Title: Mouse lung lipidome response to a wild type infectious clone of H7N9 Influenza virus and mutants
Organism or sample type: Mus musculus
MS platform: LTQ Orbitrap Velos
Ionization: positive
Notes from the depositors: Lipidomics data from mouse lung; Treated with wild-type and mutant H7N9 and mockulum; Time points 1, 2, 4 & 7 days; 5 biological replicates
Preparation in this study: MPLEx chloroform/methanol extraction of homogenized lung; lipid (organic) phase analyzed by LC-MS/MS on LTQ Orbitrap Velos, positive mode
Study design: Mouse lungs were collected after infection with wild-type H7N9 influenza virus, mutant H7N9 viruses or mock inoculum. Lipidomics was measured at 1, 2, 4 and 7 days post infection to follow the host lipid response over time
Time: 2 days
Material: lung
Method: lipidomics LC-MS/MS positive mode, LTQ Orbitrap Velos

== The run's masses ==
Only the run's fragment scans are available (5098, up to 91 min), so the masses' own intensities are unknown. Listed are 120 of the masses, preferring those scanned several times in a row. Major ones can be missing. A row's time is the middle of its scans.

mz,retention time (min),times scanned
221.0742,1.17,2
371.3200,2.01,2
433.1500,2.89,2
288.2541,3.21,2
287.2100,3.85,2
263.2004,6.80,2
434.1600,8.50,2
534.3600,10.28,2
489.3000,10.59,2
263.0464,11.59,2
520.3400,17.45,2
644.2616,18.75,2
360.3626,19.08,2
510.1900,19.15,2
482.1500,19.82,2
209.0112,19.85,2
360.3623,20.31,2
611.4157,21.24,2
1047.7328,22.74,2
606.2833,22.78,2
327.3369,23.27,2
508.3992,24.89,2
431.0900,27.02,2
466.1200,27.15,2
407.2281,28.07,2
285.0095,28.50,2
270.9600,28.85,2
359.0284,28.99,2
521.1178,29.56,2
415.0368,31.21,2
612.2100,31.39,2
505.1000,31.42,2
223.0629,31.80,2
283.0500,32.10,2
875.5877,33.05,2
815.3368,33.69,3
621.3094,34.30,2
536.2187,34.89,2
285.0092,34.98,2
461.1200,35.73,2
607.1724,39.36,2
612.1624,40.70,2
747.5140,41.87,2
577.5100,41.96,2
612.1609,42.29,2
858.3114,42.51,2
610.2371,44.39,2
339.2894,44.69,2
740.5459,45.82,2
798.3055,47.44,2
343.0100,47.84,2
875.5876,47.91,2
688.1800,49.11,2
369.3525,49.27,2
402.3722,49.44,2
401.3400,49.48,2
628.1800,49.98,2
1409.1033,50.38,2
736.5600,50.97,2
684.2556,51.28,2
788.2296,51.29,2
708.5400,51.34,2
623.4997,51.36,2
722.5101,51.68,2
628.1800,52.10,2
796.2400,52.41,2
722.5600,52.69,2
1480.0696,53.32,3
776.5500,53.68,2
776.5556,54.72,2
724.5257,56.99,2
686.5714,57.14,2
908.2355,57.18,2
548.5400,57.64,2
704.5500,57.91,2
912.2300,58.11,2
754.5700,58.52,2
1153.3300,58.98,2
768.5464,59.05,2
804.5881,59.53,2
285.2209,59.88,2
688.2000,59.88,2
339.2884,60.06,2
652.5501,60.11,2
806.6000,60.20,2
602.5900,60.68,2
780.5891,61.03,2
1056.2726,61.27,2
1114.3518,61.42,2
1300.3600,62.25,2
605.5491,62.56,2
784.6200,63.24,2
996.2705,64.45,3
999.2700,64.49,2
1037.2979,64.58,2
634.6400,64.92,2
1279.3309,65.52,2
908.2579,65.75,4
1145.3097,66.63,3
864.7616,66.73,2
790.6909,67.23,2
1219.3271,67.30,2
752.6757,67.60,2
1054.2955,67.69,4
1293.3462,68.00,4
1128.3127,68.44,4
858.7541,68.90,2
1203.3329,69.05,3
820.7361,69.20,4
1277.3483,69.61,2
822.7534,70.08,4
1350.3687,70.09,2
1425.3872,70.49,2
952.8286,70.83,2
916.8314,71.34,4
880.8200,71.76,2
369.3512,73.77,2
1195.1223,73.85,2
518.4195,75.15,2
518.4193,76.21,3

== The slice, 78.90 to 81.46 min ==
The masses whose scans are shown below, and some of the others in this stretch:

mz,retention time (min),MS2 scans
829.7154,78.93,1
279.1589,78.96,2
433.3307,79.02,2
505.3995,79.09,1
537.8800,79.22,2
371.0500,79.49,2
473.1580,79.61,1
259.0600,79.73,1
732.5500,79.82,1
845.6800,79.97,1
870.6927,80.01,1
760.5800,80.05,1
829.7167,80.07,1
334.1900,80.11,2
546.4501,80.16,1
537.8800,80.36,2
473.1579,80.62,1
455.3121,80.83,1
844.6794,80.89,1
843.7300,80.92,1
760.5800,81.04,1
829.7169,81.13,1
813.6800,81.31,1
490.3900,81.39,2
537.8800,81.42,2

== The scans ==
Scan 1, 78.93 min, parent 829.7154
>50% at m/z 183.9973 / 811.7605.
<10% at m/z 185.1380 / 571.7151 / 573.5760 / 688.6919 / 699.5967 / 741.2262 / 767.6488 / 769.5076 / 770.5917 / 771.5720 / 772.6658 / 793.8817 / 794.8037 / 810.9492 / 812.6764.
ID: Best ion formula, uncertain: C48H98N2O6P+. Much of the strong signal is not assigned to this ion.

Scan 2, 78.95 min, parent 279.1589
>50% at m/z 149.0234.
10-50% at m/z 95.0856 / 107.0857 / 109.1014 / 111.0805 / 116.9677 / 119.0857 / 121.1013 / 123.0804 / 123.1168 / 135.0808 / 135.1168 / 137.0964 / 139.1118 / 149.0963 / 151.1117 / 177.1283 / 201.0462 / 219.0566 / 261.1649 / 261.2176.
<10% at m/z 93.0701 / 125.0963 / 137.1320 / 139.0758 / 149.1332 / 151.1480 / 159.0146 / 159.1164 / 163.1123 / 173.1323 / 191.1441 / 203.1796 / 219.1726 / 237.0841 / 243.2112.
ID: Likely formula C16H22O4 ([M+H]+, ion C16H23O4+).
Annotated peaks: m/z 93.0701 C7H9+ | m/z 95.0856 C7H11+ | m/z 107.0857 C8H11+ | m/z 109.1014 C8H13+ | m/z 111.0805 C7H11O+ | m/z 119.0857 C9H11+ | m/z 121.1013 C9H13+ | m/z 123.0804 C8H11O+ | m/z 123.1168 C9H15+ | m/z 125.0963 C8H13O+ | m/z 135.0808 C9H11O+ | m/z 135.1168 C10H15+ | m/z 137.0964 C9H13O+ | m/z 137.1320 C10H17+ | m/z 139.0758 C8H11O2+ | m/z 139.1118 C9H15O+ | m/z 149.0234 C8H5O3+ | m/z 149.0963 C10H13O+ | m/z 149.1332 C11H17+ | m/z 151.1117 C10H15O+ | m/z 151.1480 C11H19+ | m/z 159.1164 C12H15+ | m/z 163.1123 C11H15O+ | m/z 173.1323 C13H17+ | m/z 177.1283 C12H17O+ | m/z 191.1441 C13H19O+ loss of C3H4O3
Ranked candidates for C16H22O4 [M+H]+: Dibutyl phthalate, CCCCOC(=O)c1ccccc1C(=O)OCCCC: 0.20 | Diisobutyl phthalate, CC(C)COC(=O)c1ccccc1C(=O)OCC(C)C: 0.07 | MEHP, CCCCC(CC)COC(=O)c1ccccc1C(=O)O: 0.07 | Octyl hydrogen phthalate, CCCCCCCCOC(=O)c1ccccc1C(=O)O: 0.05 | none of these: 0.61

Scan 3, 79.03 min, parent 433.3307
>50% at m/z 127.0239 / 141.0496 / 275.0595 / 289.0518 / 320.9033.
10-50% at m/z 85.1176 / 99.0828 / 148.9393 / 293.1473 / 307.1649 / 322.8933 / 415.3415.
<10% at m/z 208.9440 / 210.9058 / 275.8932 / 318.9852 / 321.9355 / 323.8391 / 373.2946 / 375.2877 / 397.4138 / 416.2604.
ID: Best ion formula, uncertain: C27H45O4+. This scan alone may not settle the call. Much of the strong signal is not assigned to this ion.

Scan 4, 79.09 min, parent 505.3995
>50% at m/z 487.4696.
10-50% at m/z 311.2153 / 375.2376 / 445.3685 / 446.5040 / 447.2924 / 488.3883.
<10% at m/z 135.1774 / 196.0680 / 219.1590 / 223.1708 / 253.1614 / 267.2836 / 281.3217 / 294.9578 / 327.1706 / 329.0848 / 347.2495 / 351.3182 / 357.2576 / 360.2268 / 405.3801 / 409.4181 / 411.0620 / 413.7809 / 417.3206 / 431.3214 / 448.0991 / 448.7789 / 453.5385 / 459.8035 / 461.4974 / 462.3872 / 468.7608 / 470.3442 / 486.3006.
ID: Best ion formula, uncertain: C30H53N2O4+. This scan alone may not settle the call. Much of the strong signal is not assigned to this ion.

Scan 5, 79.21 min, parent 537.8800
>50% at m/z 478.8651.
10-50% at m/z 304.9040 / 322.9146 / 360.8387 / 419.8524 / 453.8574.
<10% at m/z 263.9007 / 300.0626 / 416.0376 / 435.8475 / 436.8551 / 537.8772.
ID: Reads as inorganic or metal-containing ion.

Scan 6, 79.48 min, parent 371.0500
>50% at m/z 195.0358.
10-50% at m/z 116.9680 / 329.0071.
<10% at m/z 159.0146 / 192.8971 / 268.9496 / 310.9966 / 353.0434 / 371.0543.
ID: Formula candidates: C15H16O9P+ 0.33. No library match.

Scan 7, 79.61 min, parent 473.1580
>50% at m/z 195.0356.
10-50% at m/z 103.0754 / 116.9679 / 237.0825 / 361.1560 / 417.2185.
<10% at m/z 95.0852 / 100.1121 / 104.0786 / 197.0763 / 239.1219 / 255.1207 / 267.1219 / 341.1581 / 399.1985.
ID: Small ions: 103.0754 C5H11O2+, 100.1121 C6H14N+. Formula candidates: C20H29N2O9S+ 0.11. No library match.

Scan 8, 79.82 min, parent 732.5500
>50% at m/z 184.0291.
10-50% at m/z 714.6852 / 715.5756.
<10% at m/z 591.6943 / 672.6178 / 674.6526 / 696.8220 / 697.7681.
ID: Best ion formula, uncertain: C40H79NO8P+. This scan alone may not settle the call.
Annotated peaks: m/z 184.0291 C8H9O3P+•

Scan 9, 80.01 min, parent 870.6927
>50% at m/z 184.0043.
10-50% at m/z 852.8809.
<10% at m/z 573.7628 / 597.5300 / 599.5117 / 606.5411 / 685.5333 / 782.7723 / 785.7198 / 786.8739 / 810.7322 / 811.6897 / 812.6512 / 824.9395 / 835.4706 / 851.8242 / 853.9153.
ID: Best ion formula, uncertain: C50H97NO8P+.

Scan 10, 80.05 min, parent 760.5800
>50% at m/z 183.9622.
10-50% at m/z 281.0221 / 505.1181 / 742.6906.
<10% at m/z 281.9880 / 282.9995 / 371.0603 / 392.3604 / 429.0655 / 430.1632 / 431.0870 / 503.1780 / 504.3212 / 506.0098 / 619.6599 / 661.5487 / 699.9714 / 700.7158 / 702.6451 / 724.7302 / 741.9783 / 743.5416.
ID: Best ion formula, uncertain: C42H83NO8P+. This scan alone may not settle the call.

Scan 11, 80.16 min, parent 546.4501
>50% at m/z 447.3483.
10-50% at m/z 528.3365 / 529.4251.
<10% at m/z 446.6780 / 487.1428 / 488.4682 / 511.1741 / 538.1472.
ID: Mass differences fit NH3 to 529.4251. Formula candidates: C34H60NO4+ 0.69. If right, neutral C34H56O4, [M+NH4]+. Under C34H60NO4+: fragment formulas: 529.4251 C34H57O4+, 447.3483 C28H47O4+. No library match.

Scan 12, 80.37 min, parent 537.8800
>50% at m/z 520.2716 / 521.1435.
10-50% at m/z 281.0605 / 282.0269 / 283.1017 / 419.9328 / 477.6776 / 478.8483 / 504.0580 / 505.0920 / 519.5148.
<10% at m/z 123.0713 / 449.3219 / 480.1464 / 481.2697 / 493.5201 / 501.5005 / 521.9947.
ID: Reads as inorganic or metal-containing ion. This scan alone may not settle the call.

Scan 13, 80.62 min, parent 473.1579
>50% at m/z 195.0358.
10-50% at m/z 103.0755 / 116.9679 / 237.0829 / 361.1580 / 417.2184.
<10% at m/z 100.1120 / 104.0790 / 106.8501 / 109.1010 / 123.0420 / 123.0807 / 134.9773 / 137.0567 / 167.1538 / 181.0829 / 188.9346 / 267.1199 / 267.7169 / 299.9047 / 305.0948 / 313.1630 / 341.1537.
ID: Small ions: 103.0755 C5H11O2+, 100.1120 C6H14N+. No confident formula. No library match.

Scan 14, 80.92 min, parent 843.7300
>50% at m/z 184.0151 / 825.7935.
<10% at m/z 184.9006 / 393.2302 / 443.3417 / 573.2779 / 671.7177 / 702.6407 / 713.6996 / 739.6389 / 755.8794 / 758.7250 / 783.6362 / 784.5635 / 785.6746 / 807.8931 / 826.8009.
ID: Tentatively the lipid SM 44:1;O2 (C49H100N2O6P, [M]+).
Annotated peaks: m/z 184.0151 C7H7NO3P+ | m/z 785.6746 C47H94O6P+ loss of C2H6N2

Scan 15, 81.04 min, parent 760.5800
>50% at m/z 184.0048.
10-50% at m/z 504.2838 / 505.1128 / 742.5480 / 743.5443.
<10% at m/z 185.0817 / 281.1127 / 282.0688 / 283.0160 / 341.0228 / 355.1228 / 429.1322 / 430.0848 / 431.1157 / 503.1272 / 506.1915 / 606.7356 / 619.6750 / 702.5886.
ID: Best ion formula, uncertain: C42H83NO8P+. This scan alone may not settle the call.

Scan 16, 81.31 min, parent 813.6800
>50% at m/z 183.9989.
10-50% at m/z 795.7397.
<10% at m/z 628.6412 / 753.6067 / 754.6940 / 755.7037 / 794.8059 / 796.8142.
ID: Best ion formula, uncertain: C47H94N2O6P+. This scan alone may not settle the call.

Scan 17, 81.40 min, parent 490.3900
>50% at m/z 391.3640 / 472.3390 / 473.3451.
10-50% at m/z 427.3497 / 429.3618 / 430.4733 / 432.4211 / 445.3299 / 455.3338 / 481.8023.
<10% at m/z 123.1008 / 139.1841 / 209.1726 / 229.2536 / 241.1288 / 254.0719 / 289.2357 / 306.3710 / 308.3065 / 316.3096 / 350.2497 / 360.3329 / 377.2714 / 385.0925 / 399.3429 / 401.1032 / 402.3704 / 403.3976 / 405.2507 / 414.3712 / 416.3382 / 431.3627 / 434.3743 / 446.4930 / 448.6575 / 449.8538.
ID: Best ion formula, uncertain: C30H52NO4+. This scan alone may not settle the call.

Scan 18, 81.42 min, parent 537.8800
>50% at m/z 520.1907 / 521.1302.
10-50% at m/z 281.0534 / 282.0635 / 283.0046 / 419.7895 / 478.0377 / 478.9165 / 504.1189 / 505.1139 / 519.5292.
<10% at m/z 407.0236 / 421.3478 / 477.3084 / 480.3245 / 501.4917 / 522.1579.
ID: Reads as inorganic or metal-containing ion. This scan alone may not settle the call.

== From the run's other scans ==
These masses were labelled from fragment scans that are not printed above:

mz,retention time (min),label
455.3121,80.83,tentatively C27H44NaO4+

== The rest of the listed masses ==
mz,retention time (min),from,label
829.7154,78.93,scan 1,tentatively C48H98N2O6P+ (the spectrum may be mixed)
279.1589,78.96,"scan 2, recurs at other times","probably C16H22O4 [M+H]+ (perhaps background, or a peak's tail)"
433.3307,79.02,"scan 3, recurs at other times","tentatively C27H45O4+ (the spectrum may be mixed) (perhaps background, or a peak's tail)"
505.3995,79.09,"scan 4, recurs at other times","tentatively C30H53N2O4+ (the spectrum may be mixed) (perhaps background, or a peak's tail)"
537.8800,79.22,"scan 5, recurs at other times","probably an inorganic or metal-containing ion (perhaps background, or a peak's tail)"
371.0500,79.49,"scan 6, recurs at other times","not assigned (perhaps background, or a peak's tail)"
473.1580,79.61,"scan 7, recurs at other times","not assigned (perhaps background, or a peak's tail)"
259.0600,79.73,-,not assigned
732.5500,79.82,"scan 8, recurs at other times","tentatively C40H79NO8P+ (perhaps background, or a peak's tail)"
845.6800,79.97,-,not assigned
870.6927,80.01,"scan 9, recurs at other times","tentatively C50H97NO8P+ (perhaps background, or a peak's tail)"
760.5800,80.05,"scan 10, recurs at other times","tentatively C42H83NO8P+ (perhaps background, or a peak's tail)"
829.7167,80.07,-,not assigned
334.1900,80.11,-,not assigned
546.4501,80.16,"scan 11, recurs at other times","not assigned (perhaps background, or a peak's tail)"
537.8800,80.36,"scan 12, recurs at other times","probably an inorganic or metal-containing ion (perhaps background, or a peak's tail)"
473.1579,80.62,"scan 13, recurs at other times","not assigned (perhaps background, or a peak's tail)"
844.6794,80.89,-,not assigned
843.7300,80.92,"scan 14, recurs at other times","tentatively SM 44:1;O2, C49H100N2O6P [M]+ (perhaps background, or a peak's tail)"
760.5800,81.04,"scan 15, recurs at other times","tentatively C42H83NO8P+ (perhaps background, or a peak's tail)"
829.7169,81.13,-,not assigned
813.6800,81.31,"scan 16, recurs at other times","tentatively C47H94N2O6P+ (perhaps background, or a peak's tail)"
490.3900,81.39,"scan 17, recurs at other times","tentatively C30H52NO4+ (perhaps background, or a peak's tail)"
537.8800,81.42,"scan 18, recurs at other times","probably an inorganic or metal-containing ion (perhaps background, or a peak's tail)"